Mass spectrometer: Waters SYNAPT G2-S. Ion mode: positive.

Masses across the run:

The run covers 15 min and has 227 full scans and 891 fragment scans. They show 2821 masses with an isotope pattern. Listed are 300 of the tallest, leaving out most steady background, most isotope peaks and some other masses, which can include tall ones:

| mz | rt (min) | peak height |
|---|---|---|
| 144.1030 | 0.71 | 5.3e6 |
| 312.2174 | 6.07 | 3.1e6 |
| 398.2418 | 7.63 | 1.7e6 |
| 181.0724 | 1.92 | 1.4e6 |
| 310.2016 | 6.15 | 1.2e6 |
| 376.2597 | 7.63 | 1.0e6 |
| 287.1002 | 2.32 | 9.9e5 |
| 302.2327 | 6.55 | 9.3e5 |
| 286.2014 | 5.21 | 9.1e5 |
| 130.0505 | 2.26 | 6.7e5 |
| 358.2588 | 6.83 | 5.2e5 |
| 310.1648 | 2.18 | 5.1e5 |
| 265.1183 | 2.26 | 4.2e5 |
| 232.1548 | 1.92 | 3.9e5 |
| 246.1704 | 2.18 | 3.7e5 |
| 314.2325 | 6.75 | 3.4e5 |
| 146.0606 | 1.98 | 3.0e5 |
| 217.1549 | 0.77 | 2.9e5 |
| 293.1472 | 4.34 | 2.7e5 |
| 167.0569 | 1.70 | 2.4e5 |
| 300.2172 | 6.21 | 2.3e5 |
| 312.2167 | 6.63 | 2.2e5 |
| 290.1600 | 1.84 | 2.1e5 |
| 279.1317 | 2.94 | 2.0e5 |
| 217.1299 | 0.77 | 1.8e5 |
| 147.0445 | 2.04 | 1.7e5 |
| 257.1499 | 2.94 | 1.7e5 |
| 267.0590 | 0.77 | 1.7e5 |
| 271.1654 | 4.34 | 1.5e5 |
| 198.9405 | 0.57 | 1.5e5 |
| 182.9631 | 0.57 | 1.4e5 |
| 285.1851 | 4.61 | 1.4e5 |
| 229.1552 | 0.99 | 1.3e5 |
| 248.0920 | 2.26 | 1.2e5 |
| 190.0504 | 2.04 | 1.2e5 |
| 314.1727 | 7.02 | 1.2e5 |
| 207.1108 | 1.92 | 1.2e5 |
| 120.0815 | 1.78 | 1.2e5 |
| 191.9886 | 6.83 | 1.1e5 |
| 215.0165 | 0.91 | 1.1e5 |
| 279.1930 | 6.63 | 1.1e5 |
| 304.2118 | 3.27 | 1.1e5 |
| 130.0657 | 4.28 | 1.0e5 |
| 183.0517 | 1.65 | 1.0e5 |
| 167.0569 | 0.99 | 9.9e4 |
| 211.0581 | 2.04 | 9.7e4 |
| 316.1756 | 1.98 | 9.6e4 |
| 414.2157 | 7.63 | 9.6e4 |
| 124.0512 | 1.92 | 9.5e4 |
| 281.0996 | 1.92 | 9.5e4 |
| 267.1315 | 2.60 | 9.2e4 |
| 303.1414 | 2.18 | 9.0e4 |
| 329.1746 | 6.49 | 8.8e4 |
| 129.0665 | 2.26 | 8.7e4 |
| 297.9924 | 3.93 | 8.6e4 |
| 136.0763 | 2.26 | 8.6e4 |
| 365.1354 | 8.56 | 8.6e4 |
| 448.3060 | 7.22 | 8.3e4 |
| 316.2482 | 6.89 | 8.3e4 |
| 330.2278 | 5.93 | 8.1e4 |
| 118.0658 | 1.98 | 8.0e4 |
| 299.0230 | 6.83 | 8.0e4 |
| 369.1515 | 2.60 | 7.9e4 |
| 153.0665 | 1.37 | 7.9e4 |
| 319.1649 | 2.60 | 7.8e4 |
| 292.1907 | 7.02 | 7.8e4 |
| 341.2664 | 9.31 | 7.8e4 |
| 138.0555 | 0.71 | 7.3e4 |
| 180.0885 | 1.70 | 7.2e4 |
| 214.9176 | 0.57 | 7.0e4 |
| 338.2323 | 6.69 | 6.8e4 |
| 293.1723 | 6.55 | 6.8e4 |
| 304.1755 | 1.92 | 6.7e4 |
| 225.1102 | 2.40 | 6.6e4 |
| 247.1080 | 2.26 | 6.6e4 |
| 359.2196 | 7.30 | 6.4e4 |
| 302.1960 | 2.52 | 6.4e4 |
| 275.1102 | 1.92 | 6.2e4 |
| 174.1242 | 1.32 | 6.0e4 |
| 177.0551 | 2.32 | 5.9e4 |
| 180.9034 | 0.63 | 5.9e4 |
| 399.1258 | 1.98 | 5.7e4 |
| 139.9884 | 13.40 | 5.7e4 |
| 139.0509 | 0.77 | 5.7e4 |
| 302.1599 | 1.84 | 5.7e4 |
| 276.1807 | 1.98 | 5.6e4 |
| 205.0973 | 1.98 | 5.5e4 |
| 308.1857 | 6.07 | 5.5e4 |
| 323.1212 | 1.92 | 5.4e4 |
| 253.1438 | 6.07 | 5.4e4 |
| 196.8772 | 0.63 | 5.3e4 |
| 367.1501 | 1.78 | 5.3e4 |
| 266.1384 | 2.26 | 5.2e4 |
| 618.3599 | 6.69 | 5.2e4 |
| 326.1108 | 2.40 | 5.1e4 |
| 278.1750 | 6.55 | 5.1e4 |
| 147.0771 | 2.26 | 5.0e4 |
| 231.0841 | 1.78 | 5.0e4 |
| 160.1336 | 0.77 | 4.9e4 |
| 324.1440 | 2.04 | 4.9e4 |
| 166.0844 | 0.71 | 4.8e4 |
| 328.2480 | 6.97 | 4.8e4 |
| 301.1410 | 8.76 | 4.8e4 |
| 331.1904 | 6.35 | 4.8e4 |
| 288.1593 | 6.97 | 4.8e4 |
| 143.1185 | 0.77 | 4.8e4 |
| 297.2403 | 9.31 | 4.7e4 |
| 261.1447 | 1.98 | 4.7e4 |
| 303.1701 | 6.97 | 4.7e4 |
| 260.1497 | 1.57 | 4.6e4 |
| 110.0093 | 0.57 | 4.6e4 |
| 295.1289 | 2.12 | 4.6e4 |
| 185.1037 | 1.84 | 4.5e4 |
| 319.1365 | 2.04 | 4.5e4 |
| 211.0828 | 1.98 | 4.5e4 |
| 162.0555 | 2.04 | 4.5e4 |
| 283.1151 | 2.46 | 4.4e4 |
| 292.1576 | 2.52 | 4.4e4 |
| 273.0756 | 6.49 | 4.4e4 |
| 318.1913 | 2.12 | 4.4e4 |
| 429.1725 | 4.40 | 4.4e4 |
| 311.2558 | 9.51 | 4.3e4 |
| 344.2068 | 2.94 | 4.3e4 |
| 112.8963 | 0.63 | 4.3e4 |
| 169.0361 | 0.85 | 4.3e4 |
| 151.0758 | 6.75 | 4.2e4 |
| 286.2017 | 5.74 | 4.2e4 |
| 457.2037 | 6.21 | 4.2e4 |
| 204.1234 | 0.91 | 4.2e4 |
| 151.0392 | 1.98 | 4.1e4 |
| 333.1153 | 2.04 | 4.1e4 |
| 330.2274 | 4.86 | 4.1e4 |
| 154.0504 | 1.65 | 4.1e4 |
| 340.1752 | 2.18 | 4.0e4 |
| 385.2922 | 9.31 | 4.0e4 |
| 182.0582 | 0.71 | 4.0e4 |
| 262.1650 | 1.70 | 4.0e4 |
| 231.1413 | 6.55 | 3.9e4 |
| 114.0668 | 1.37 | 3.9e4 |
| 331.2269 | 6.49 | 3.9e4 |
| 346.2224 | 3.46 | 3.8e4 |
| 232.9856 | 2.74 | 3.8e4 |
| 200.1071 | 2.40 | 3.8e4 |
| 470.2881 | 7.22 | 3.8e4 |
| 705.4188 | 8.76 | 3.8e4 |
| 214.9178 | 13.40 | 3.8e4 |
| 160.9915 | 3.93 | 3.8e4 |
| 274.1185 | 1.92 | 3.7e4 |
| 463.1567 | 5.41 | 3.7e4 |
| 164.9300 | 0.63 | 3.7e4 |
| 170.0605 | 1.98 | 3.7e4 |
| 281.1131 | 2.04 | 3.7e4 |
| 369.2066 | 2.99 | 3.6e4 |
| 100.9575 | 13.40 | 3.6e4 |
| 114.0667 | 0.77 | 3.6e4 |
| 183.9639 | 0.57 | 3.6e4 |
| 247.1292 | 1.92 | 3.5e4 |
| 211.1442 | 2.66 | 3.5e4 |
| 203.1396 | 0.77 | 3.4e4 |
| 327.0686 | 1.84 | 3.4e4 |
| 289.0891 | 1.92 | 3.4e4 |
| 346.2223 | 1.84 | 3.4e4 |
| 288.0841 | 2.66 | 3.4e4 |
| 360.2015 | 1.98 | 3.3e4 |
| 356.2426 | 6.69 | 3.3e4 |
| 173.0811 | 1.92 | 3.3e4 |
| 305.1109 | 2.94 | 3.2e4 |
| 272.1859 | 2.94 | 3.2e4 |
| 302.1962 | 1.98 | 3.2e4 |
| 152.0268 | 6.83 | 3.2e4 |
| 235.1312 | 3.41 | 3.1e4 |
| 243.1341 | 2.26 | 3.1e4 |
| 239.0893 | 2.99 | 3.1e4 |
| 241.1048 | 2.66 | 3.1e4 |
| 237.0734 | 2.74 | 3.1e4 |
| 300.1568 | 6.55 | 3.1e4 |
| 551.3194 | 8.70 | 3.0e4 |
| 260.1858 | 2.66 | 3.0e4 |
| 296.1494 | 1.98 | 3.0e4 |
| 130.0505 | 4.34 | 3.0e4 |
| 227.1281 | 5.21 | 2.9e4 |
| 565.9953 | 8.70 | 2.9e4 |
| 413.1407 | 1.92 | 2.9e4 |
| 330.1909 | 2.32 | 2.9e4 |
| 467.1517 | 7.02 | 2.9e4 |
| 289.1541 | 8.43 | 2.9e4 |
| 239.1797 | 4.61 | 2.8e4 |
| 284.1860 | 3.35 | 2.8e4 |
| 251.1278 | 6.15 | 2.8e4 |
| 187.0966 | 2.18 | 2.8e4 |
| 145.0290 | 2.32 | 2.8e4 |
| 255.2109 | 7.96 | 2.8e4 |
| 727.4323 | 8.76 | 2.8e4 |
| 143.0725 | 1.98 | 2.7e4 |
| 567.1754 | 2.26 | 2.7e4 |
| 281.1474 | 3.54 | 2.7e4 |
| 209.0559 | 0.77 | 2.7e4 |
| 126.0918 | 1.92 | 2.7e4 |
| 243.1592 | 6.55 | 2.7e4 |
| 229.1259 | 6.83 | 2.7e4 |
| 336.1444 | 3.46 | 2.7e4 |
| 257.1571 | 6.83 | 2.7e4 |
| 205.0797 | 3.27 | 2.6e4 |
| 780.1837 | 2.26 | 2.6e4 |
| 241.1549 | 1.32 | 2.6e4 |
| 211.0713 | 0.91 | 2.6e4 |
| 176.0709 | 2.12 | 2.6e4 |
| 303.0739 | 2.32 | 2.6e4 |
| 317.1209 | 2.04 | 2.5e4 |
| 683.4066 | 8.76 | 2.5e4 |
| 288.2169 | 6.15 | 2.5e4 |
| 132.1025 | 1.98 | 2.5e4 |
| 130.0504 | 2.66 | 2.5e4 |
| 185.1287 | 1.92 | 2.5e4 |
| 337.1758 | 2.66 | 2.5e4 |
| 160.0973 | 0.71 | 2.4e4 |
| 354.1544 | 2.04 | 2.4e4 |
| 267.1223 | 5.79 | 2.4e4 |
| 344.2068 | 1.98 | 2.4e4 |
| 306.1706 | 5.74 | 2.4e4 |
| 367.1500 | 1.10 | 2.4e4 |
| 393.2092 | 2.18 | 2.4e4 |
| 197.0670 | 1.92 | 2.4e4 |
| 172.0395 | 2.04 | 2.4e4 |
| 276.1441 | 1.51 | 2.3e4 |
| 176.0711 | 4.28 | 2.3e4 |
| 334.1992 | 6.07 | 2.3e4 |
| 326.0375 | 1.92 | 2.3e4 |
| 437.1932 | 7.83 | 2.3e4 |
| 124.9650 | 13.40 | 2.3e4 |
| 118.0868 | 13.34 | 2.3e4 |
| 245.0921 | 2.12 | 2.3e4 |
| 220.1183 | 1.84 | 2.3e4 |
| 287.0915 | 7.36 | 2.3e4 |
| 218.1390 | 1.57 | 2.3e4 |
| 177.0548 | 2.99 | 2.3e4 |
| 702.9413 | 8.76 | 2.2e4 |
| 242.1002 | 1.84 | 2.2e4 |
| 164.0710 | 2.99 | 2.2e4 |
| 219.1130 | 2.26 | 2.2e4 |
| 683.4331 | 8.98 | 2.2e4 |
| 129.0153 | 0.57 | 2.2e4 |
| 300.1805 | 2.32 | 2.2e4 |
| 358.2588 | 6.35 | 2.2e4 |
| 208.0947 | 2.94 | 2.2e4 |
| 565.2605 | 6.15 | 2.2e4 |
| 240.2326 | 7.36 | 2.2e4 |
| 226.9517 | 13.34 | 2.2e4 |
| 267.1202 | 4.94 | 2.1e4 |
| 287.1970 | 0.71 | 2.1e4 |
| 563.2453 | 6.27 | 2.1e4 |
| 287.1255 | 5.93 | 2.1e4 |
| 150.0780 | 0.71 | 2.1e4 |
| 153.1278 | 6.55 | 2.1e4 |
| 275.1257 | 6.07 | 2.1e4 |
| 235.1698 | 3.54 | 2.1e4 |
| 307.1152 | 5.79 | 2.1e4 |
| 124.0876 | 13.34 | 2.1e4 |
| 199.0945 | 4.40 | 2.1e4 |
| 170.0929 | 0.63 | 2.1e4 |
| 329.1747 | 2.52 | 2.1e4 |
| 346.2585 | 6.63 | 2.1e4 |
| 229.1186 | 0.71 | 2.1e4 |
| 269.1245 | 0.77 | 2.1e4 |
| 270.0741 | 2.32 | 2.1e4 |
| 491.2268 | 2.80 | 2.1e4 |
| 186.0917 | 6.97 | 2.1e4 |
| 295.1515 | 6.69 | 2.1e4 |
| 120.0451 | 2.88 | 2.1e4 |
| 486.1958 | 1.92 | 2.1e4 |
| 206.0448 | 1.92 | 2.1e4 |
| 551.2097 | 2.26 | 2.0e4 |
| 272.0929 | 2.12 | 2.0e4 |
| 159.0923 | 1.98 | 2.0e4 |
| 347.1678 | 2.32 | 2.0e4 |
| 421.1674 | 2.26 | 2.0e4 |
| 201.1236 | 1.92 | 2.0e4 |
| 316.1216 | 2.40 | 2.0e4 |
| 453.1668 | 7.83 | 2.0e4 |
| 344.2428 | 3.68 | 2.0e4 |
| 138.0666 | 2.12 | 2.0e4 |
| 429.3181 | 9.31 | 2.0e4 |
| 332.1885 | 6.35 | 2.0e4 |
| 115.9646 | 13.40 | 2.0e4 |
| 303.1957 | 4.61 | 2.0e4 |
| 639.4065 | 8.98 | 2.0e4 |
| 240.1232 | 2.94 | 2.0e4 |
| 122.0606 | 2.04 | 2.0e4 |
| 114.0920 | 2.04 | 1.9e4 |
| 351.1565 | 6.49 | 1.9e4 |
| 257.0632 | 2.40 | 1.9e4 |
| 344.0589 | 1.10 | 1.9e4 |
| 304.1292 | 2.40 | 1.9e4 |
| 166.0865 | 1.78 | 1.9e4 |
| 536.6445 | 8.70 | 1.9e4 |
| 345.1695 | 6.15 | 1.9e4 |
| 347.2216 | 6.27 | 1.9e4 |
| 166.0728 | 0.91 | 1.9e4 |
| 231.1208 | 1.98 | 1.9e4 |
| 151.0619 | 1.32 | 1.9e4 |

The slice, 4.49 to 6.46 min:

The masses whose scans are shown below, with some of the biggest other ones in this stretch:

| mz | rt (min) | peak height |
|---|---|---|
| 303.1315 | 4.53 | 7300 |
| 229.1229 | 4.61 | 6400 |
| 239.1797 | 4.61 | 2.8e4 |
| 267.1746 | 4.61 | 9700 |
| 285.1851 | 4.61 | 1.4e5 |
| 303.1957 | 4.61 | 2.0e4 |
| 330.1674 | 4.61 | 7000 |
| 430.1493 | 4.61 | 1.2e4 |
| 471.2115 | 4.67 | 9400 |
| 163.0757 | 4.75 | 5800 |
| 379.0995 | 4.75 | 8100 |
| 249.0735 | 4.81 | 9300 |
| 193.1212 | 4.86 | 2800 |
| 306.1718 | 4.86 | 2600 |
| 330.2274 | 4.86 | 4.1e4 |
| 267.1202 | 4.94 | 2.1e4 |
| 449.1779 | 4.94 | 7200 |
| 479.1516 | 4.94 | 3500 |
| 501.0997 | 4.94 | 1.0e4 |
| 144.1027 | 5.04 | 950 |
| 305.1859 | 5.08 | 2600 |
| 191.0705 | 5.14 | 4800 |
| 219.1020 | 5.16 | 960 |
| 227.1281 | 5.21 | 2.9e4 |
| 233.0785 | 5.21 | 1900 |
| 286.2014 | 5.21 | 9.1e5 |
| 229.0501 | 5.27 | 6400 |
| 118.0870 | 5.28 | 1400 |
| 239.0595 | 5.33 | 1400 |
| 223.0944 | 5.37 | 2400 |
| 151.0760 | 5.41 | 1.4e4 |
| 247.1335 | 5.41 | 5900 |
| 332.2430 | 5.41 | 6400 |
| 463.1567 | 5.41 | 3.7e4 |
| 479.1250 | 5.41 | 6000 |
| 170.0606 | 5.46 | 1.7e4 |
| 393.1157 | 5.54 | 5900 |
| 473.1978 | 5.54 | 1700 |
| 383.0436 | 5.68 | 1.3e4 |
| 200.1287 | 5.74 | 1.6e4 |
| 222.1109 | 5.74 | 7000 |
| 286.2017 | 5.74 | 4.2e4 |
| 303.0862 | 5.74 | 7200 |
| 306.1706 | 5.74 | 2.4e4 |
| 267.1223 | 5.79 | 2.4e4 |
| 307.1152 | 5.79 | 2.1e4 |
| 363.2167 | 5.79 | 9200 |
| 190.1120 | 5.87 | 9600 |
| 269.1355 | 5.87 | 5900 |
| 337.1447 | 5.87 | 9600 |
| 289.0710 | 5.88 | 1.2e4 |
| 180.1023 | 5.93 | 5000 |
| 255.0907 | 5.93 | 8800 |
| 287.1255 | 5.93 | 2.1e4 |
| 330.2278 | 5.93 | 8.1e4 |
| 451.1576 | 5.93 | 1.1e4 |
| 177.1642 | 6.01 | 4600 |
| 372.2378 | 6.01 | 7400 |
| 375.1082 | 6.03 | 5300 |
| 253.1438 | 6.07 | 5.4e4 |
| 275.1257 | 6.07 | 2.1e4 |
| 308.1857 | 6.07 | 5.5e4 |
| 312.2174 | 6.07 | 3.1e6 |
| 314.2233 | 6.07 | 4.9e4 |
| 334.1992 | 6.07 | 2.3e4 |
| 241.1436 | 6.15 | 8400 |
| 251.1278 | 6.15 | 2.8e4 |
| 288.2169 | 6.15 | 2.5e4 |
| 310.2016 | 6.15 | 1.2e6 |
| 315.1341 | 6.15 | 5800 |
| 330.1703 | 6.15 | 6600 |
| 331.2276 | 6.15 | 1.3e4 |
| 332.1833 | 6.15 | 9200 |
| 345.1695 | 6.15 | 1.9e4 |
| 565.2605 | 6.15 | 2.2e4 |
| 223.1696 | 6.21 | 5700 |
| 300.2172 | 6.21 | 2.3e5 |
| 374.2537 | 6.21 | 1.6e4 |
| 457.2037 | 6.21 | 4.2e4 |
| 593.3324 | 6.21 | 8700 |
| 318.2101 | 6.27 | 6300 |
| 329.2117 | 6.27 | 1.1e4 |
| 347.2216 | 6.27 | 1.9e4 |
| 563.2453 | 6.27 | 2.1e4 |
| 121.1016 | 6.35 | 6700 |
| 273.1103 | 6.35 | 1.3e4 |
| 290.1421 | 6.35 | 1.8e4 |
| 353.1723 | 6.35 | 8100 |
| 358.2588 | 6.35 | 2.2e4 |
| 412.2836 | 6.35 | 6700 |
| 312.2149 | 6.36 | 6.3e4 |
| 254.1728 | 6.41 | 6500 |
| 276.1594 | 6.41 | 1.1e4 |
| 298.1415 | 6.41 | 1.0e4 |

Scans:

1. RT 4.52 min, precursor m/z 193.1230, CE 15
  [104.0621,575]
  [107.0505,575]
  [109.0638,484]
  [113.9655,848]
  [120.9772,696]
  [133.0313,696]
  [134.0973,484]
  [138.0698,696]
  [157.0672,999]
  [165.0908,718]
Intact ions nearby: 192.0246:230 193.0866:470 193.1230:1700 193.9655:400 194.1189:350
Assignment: Tentative composition C12H17O2+. A better scan would help confirm this. Much of the strong signal is not assigned to this ion. The spectrum may be mixed.

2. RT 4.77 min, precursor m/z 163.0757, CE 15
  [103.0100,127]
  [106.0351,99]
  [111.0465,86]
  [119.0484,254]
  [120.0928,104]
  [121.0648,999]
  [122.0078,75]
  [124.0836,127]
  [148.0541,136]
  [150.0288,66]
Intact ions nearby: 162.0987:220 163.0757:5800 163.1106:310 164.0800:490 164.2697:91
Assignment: Fragment formulas: 121.0648 C8H9O+, 119.0484 C8H7O+. Tentative composition C10H11O2+. (p = 0.73).
Ranked candidates for C10H10O2 [M+H]+: 3-ethynyl-3-prop-2-ynylpentane-2,4-dione, C#CCC(C#C)(C(C)=O)C(C)=O: 12%; 5-methyl-4H-chromen-3-one, Cc1cccc2c1CC(=O)CO2: 4%; 1,4-Diacetylbenzene, CC(=O)c1ccc(C(C)=O)cc1: 4%; 1-(4-ethenyl-3-hydroxyphenyl)ethanone, C=Cc1ccc(C(C)=O)cc1O: 3%; none of these: 77%

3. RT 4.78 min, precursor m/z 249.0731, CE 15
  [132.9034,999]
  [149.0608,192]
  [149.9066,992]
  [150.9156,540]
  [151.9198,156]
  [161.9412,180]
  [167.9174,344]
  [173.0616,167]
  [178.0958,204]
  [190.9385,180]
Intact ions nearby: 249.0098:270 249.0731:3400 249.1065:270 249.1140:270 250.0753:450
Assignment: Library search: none. No formula scored well.

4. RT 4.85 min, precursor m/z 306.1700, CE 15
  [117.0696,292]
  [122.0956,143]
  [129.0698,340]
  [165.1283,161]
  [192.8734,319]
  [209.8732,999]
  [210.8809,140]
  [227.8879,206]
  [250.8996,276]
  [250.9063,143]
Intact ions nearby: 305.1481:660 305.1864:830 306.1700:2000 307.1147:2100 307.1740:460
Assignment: Peaks explained: 165.1283 C11H17O+, 129.0698 C10H9+, 122.0956 C8H12N+, 117.0696 C9H9+. Tentative composition C17H24NO4+. Much of the strong signal is not assigned to this ion.

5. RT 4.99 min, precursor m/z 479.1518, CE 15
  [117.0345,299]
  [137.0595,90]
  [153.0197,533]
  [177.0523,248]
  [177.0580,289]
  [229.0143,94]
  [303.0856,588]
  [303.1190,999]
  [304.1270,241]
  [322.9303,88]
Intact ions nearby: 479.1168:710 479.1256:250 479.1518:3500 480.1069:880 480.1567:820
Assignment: Fragment formulas: 303.1190 C15H20NaO5+, 177.0523 C8H10NaO3+, 153.0197 C7H5O4+, 117.0345 C8H5O+. Tentative composition C21H28NaO11+. (p = 0.58)

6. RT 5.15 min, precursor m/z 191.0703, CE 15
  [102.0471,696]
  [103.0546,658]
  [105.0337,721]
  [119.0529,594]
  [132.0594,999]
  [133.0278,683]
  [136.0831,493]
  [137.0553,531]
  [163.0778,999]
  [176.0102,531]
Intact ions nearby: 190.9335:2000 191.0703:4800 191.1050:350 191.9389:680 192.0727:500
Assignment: Assigned product ions: 133.0278 C8H5O2+, 105.0337 C7H5O+, 103.0546 C8H7+. The ion is C11H11O3+. Much of the strong signal is not assigned to this ion.

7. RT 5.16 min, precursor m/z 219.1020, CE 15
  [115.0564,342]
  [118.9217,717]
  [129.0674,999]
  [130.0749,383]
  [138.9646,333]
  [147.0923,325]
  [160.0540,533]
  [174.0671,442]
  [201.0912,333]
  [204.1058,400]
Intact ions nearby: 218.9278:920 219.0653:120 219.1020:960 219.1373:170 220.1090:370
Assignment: Tentative composition C13H15O3+. Much of the strong signal is not assigned to this ion. The spectrum may be mixed.

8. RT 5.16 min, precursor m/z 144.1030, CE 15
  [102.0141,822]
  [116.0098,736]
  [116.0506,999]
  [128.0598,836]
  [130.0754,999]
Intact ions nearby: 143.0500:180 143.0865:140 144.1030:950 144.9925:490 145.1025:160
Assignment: Tentative composition C7H14NO2+. A better scan would help confirm this. Much of the strong signal is not assigned to this ion. The spectrum may be mixed.

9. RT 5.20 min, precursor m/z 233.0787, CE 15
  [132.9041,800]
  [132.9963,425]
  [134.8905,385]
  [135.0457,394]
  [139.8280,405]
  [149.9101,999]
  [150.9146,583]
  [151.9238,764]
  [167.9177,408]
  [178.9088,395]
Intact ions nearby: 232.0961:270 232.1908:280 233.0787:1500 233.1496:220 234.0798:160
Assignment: Likely inorganic or metal-containing ion. A better scan would help confirm this. (p = 0.78) The spectrum may be mixed.

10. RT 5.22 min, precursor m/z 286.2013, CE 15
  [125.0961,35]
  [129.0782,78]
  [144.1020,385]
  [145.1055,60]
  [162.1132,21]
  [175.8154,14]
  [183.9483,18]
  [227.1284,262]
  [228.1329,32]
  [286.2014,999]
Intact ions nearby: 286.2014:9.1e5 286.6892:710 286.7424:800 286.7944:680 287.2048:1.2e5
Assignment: Assigned ions: 227.1284 C12H19O4+, 162.1132 C7H16NO3+, 144.1020 C7H14NO2+, 125.0961 C8H13O+. The ion is C15H28NO4+. (p = 0.99)

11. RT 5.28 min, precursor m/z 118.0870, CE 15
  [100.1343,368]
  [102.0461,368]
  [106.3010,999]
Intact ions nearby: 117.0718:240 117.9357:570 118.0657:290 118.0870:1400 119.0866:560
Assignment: The ion is C5H12NO2+. A better scan would help confirm this. Much of the strong signal is not assigned to this ion. The spectrum may be mixed.

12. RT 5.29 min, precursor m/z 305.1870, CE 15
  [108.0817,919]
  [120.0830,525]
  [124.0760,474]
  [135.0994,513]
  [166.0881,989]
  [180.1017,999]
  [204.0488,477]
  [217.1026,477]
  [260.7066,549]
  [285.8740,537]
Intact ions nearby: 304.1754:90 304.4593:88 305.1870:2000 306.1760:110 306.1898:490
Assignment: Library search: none. No formula scored well. Fragments with one fitting formula: 108.0817 C7H10N+.

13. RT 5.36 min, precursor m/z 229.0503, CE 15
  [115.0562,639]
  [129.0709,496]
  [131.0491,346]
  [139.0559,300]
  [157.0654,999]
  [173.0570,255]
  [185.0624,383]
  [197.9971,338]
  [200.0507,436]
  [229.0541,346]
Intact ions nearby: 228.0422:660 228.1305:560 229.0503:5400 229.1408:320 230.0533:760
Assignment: Fragments: 157.0654 C11H9O+, 131.0491 C9H7O+, 129.0709 C10H9+. Tentative composition C13H9O4+. Much of the strong signal is not assigned to this ion.

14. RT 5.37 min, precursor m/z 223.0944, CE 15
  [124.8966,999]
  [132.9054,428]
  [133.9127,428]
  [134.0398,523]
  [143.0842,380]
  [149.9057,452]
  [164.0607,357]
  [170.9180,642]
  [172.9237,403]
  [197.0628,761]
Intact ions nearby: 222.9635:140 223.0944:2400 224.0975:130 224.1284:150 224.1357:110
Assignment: Tentative composition C12H15O4+. A better scan would help confirm this. Much of the strong signal is not assigned to this ion.

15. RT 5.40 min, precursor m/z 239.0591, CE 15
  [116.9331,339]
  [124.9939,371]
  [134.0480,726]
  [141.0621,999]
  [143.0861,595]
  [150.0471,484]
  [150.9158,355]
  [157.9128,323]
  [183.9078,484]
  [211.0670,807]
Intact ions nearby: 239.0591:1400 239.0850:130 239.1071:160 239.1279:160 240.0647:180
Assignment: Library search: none. No formula scored well. The spectrum may be mixed.

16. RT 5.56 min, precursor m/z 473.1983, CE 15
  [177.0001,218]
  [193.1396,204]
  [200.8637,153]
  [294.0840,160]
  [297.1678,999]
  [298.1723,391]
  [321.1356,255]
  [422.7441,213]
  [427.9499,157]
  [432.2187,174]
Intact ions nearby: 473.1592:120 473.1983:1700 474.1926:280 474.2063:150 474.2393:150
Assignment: Tentative composition C20H34NaO11+. A better scan would help confirm this.

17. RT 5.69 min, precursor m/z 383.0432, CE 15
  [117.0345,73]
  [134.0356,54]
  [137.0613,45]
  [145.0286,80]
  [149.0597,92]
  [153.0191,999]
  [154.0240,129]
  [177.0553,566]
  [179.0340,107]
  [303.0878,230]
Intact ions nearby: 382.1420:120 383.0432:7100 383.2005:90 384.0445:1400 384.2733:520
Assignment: Peaks explained: 303.0878 C16H15O6+, 177.0553 C10H9O3+, 153.0191 C7H5O4+. Likely formula C16H14O9S ([M+H]+, ion C16H15O9S+). (p = 0.97).
Ranked candidates for C16H14O9S [M+H]+: Hesperetin 7-sulfate, COc1ccc(C2CC(=O)c3c(O)cc(OS(=O)(=O)O)cc3O2)cc1O: 9%; COc1cc(C2CC(=O)c3c(O)cc(OS(=O)(=O)O)cc3O2)ccc1O: 4%; none of these: 87%

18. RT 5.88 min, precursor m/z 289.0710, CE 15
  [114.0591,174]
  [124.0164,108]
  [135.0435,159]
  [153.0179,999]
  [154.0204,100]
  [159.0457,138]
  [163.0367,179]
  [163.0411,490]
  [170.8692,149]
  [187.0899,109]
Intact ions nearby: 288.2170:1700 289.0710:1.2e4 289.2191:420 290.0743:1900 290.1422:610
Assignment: Assigned product ions: 153.0179 C7H5O4+, 135.0435 C8H7O2+. The ion is C15H13O6+. (p = 0.96)

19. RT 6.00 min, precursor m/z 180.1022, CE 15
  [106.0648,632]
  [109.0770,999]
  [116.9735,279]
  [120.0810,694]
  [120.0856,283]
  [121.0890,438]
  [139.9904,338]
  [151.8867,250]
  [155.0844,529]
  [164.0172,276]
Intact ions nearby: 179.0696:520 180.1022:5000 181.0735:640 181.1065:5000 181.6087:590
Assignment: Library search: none. No formula scored well. Mass differences fit C2H4O2 to 120.0810. Fragments with one fitting formula: 120.0810 C8H10N+, 109.0770 C6H9N2+. Commonly read as 120.0810 (phenylalanine immonium), though other structures fit.

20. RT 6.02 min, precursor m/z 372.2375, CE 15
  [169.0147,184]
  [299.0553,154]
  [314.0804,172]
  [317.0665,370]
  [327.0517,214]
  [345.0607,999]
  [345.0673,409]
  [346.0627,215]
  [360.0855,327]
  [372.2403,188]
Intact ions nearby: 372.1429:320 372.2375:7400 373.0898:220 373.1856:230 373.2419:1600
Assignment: The ion is C19H34NO6+. A better scan would help confirm this. Much of the strong signal is not assigned to this ion.

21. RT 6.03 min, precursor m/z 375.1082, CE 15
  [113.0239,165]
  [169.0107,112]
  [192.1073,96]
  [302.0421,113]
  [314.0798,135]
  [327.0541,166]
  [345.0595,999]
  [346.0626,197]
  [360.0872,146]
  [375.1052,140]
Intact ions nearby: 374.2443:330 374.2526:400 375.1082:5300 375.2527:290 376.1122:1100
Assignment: Fragments: 345.0595 C17H13O8+, 113.0239 C5H5O3+. Likely formula C19H18O8 ([M+H]+, ion C19H19O8+). (p = 0.79). Likely class: Flavonoids.
Ranked candidates for C19H18O8 [M+H]+: Gardenin D, COc1ccc(-c2cc(=O)c3c(O)c(OC)c(OC)c(OC)c3o2)cc1O: 6%; 8-Methoxycirsilineol, COc1cc(-c2cc(=O)c3c(O)c(OC)c(OC)c(OC)c3o2)ccc1O: 6%; 8,3'-Dihydroxy-5,6,7,4'-tetramethoxyflavone, COc1ccc(-c2cc(=O)c3c(OC)c(OC)c(OC)c(O)c3o2)cc1O: 3%; none of these: 85%

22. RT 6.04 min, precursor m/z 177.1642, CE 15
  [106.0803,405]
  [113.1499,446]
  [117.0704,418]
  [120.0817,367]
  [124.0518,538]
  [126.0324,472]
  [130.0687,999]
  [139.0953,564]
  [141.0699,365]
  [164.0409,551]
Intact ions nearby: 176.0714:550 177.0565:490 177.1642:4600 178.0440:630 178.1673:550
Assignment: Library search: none. No formula scored well.

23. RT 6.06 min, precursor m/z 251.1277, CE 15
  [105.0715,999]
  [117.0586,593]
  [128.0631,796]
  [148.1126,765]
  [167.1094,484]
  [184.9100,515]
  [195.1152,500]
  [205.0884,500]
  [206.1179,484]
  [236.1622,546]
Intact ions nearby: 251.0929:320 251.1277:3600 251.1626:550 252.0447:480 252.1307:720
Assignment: Tentative composition C14H19O4+. Much of the strong signal is not assigned to this ion.

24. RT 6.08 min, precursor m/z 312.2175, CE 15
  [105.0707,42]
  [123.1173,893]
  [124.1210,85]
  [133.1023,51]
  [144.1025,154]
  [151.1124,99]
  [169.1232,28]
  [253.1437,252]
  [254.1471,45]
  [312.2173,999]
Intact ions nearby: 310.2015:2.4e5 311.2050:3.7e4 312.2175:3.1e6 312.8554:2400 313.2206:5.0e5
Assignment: Fragments: 253.1437 C14H21O4+, 123.1173 C9H15+. The ion is C17H30NO4+. (p = 0.93).
Ranked candidates for C17H29NO4 [M+H]+: CC(C)=CCCC(C)=CC(=O)OC(CC(=O)[O-])C[N+](C)(C)C: 23%; none of these: 77%

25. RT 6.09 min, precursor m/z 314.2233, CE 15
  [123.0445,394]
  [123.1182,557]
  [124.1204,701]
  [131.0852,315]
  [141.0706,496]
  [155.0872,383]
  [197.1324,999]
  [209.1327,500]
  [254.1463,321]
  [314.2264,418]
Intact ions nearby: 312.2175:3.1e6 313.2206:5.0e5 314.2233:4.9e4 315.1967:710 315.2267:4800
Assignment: Tentative composition C17H30NO4+. The selected precursor is its M+2 isotope peak. (p = 0.64)

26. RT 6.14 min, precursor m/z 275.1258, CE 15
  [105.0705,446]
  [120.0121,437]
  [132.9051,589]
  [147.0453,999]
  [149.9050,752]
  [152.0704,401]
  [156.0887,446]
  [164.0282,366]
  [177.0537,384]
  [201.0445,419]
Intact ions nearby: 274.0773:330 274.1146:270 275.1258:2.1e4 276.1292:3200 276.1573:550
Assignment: Tentative composition C14H20NaO4+. Another ion of the same compound would help confirm this. Much of the strong signal is not assigned to this ion.

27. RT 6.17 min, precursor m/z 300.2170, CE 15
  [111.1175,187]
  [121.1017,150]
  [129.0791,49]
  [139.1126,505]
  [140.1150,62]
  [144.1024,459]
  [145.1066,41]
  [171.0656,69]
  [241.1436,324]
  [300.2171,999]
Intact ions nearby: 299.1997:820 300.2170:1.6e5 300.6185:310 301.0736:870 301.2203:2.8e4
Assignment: Assigned ions: 241.1436 C13H21O4+, 171.0656 C8H11O4+, 144.1024 C7H14NO2+, 139.1126 C9H15O+, 121.1017 C9H13+, 111.1175 C8H15+. The ion is C16H30NO4+. (p = 1.00)

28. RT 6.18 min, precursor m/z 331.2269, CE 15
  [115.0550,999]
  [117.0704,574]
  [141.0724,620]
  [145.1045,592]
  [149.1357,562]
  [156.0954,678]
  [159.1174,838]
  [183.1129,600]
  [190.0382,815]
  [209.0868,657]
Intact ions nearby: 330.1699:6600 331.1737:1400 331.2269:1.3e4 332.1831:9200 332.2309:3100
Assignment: Assigned product ions: 159.1174 C12H15+, 115.0550 C9H7+. Tentative composition C21H31O3+. Much of the strong signal is not assigned to this ion.

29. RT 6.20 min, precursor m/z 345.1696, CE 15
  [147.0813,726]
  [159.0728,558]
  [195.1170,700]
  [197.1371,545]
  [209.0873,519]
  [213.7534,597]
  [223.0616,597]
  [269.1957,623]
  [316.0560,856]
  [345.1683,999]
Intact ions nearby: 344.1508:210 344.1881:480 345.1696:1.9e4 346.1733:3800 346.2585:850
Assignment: Fragment formulas: 223.0616 C11H11O5+, 195.1170 C15H15+, 147.0813 C10H11O+. Tentative composition C20H25O5+. Much of the strong signal is not assigned to this ion.

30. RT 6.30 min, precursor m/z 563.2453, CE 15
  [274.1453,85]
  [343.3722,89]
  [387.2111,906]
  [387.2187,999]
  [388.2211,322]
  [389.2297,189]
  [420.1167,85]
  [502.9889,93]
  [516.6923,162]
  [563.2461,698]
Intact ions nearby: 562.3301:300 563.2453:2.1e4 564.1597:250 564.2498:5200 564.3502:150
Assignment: Assigned product ions: 387.2187 C23H31O5+, 387.2111 C21H32NaO5+. Tentative composition C27H40NaO11+. (p = 0.58)

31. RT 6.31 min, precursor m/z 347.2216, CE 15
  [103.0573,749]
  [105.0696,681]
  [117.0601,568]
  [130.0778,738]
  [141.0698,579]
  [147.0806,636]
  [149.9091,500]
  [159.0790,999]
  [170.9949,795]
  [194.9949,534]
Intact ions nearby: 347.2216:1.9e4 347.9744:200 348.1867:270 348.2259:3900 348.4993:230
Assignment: Assigned product ions: 147.0806 C10H11O+, 141.0698 C11H9+, 105.0696 C8H9+. Tentative composition C21H31O4+. Much of the strong signal is not assigned to this ion.

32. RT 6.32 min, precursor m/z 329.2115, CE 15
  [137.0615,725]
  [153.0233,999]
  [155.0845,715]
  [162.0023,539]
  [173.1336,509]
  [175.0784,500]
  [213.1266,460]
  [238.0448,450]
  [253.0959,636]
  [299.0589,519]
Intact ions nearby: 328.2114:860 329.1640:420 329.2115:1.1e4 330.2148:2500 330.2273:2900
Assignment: Assigned ions: 213.1266 C15H17O+, 173.1336 C13H17+, 155.0845 C12H11+. Tentative composition C21H29O3+. Much of the strong signal is not assigned to this ion.

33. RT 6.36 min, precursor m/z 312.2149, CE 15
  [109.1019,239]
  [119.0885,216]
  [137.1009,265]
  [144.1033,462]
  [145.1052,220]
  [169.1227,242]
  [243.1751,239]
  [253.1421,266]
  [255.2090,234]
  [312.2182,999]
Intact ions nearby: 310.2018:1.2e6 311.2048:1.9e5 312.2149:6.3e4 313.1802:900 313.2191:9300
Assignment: Tentative composition C17H30NO4+. A better scan would help confirm this. Much of the strong signal is not assigned to this ion.

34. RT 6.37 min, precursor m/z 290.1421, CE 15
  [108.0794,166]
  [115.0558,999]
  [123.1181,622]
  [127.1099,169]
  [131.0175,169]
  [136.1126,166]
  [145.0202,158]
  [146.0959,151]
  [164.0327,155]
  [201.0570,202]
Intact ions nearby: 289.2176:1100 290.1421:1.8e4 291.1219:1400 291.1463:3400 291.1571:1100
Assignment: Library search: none. No formula scored well. Fragments with one fitting formula: 136.1126 C9H14N+, 123.1181 C9H15+.

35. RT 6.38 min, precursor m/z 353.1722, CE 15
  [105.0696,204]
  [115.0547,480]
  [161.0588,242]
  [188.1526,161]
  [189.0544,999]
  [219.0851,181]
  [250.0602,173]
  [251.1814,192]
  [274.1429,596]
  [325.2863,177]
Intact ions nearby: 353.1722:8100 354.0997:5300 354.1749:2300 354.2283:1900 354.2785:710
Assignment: Tentative composition C20H26NaO4+. Another ion of the same compound would help confirm this. (p = 0.85)

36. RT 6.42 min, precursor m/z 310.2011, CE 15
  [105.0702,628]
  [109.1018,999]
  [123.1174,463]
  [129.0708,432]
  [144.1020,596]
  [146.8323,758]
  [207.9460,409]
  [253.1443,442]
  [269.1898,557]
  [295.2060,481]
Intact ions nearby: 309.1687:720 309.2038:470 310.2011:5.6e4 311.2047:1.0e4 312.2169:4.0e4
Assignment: Fragments: 144.1020 C7H14NO2+, 123.1174 C9H15+, 109.1018 C8H13+, 105.0702 C8H9+. Tentative composition C17H28NO4+. Much of the strong signal is not assigned to this ion.

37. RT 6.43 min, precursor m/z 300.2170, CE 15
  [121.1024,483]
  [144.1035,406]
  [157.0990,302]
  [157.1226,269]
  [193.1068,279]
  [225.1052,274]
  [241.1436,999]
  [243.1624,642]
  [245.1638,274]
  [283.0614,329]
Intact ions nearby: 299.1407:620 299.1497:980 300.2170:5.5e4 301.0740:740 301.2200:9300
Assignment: Tentative composition C16H30NO4+. A better scan would help confirm this. Much of the strong signal is not assigned to this ion.

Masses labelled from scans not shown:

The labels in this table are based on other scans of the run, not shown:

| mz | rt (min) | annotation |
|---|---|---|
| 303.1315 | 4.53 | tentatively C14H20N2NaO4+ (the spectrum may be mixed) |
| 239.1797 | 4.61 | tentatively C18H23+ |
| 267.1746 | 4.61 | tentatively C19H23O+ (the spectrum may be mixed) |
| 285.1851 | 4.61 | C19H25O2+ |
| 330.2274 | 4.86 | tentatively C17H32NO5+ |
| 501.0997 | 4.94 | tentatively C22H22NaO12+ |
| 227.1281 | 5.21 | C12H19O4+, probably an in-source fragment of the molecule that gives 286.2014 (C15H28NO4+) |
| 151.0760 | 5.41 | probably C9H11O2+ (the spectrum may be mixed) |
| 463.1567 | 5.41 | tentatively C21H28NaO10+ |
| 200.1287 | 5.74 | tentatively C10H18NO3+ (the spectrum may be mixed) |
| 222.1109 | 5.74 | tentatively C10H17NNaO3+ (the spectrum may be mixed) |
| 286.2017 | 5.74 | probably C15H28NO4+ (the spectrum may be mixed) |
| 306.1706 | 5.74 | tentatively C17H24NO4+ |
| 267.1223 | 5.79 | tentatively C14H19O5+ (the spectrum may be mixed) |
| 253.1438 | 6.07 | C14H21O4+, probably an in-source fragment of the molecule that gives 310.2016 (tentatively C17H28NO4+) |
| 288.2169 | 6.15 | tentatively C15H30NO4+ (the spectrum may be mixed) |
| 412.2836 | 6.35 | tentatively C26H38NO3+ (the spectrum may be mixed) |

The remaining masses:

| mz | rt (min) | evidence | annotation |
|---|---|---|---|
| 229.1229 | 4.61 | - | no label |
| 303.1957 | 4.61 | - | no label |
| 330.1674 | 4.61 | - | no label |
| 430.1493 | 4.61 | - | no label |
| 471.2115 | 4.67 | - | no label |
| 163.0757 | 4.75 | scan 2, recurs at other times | tentatively C10H11O2+ (perhaps background, or a peak's tail) |
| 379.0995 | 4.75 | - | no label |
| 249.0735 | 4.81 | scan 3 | no label |
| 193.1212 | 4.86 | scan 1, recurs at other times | tentatively C12H17O2+ (the spectrum may be mixed) (perhaps background, or a peak's tail) |
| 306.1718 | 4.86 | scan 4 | tentatively C17H24NO4+ (the spectrum may be mixed) |
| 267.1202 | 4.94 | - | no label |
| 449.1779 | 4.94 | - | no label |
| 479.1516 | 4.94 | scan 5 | tentatively C21H28NaO11+ |
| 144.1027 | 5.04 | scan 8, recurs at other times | tentatively C7H14NO2+ (the spectrum may be mixed) (perhaps background, or a peak's tail) |
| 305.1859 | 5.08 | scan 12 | no label |
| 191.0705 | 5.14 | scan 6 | probably C11H11O3+ (the spectrum may be mixed) |
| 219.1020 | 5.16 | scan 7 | tentatively C13H15O3+ (the spectrum may be mixed) |
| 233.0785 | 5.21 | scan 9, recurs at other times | probably an inorganic or metal-containing ion (perhaps background, or a peak's tail) |
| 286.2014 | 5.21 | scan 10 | C15H28NO4+ |
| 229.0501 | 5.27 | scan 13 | tentatively C13H9O4+ (the spectrum may be mixed) |
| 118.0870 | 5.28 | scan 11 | probably C5H12NO2+ (the spectrum may be mixed) |
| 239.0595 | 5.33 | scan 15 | no label |
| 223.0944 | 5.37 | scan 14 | tentatively C12H15O4+ (the spectrum may be mixed) |
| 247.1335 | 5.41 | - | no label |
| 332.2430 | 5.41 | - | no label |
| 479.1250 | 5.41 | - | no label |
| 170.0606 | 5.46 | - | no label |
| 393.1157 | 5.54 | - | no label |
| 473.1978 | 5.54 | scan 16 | tentatively C20H34NaO11+ |
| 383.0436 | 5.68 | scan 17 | probably C16H14O9S [M+H]+ |
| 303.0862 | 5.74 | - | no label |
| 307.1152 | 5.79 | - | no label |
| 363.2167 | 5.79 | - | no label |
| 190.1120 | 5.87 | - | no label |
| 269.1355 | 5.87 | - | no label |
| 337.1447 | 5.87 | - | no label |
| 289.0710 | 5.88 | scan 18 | C15H13O6+ |
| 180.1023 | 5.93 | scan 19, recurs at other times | no label (perhaps background, or a peak's tail) |
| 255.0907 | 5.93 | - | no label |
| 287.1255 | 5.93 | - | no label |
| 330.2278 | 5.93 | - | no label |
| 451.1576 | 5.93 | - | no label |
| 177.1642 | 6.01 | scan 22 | no label |
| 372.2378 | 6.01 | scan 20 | probably C19H34NO6+ (the spectrum may be mixed) |
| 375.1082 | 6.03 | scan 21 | probably C19H18O8 [M+H]+ |
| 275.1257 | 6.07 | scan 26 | tentatively C14H20NaO4+ (the spectrum may be mixed) |
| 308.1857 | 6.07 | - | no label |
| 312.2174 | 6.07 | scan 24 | C17H30NO4+ |
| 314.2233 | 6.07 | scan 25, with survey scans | probably an isotope peak of 312.2174 |
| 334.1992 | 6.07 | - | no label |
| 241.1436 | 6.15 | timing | probably an in-source fragment of the molecule that gives 300.2172 (C16H30NO4+) |
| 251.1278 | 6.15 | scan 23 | tentatively C14H19O4+ (the spectrum may be mixed) |
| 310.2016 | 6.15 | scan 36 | tentatively C17H28NO4+ (the spectrum may be mixed) |
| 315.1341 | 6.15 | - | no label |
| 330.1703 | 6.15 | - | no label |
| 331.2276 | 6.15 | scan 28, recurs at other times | tentatively C21H31O3+ (the spectrum may be mixed) (perhaps background, or a peak's tail) |
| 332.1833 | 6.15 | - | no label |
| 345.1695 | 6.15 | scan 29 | tentatively C20H25O5+ (the spectrum may be mixed) |
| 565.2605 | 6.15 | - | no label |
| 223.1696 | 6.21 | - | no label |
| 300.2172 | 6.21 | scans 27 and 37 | C16H30NO4+ |
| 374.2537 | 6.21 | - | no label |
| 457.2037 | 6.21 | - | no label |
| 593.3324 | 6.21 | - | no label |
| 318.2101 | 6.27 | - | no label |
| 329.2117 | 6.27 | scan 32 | tentatively C21H29O3+ (the spectrum may be mixed) |
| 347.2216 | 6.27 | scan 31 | tentatively C21H31O4+ (the spectrum may be mixed) |
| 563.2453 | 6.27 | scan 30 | tentatively C27H40NaO11+ |
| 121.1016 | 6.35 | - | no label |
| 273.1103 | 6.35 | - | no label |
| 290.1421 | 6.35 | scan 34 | no label |
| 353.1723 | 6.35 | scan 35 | tentatively C20H26NaO4+ |
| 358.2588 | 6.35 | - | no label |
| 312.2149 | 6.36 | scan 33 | tentatively C17H30NO4+ (the spectrum may be mixed) |
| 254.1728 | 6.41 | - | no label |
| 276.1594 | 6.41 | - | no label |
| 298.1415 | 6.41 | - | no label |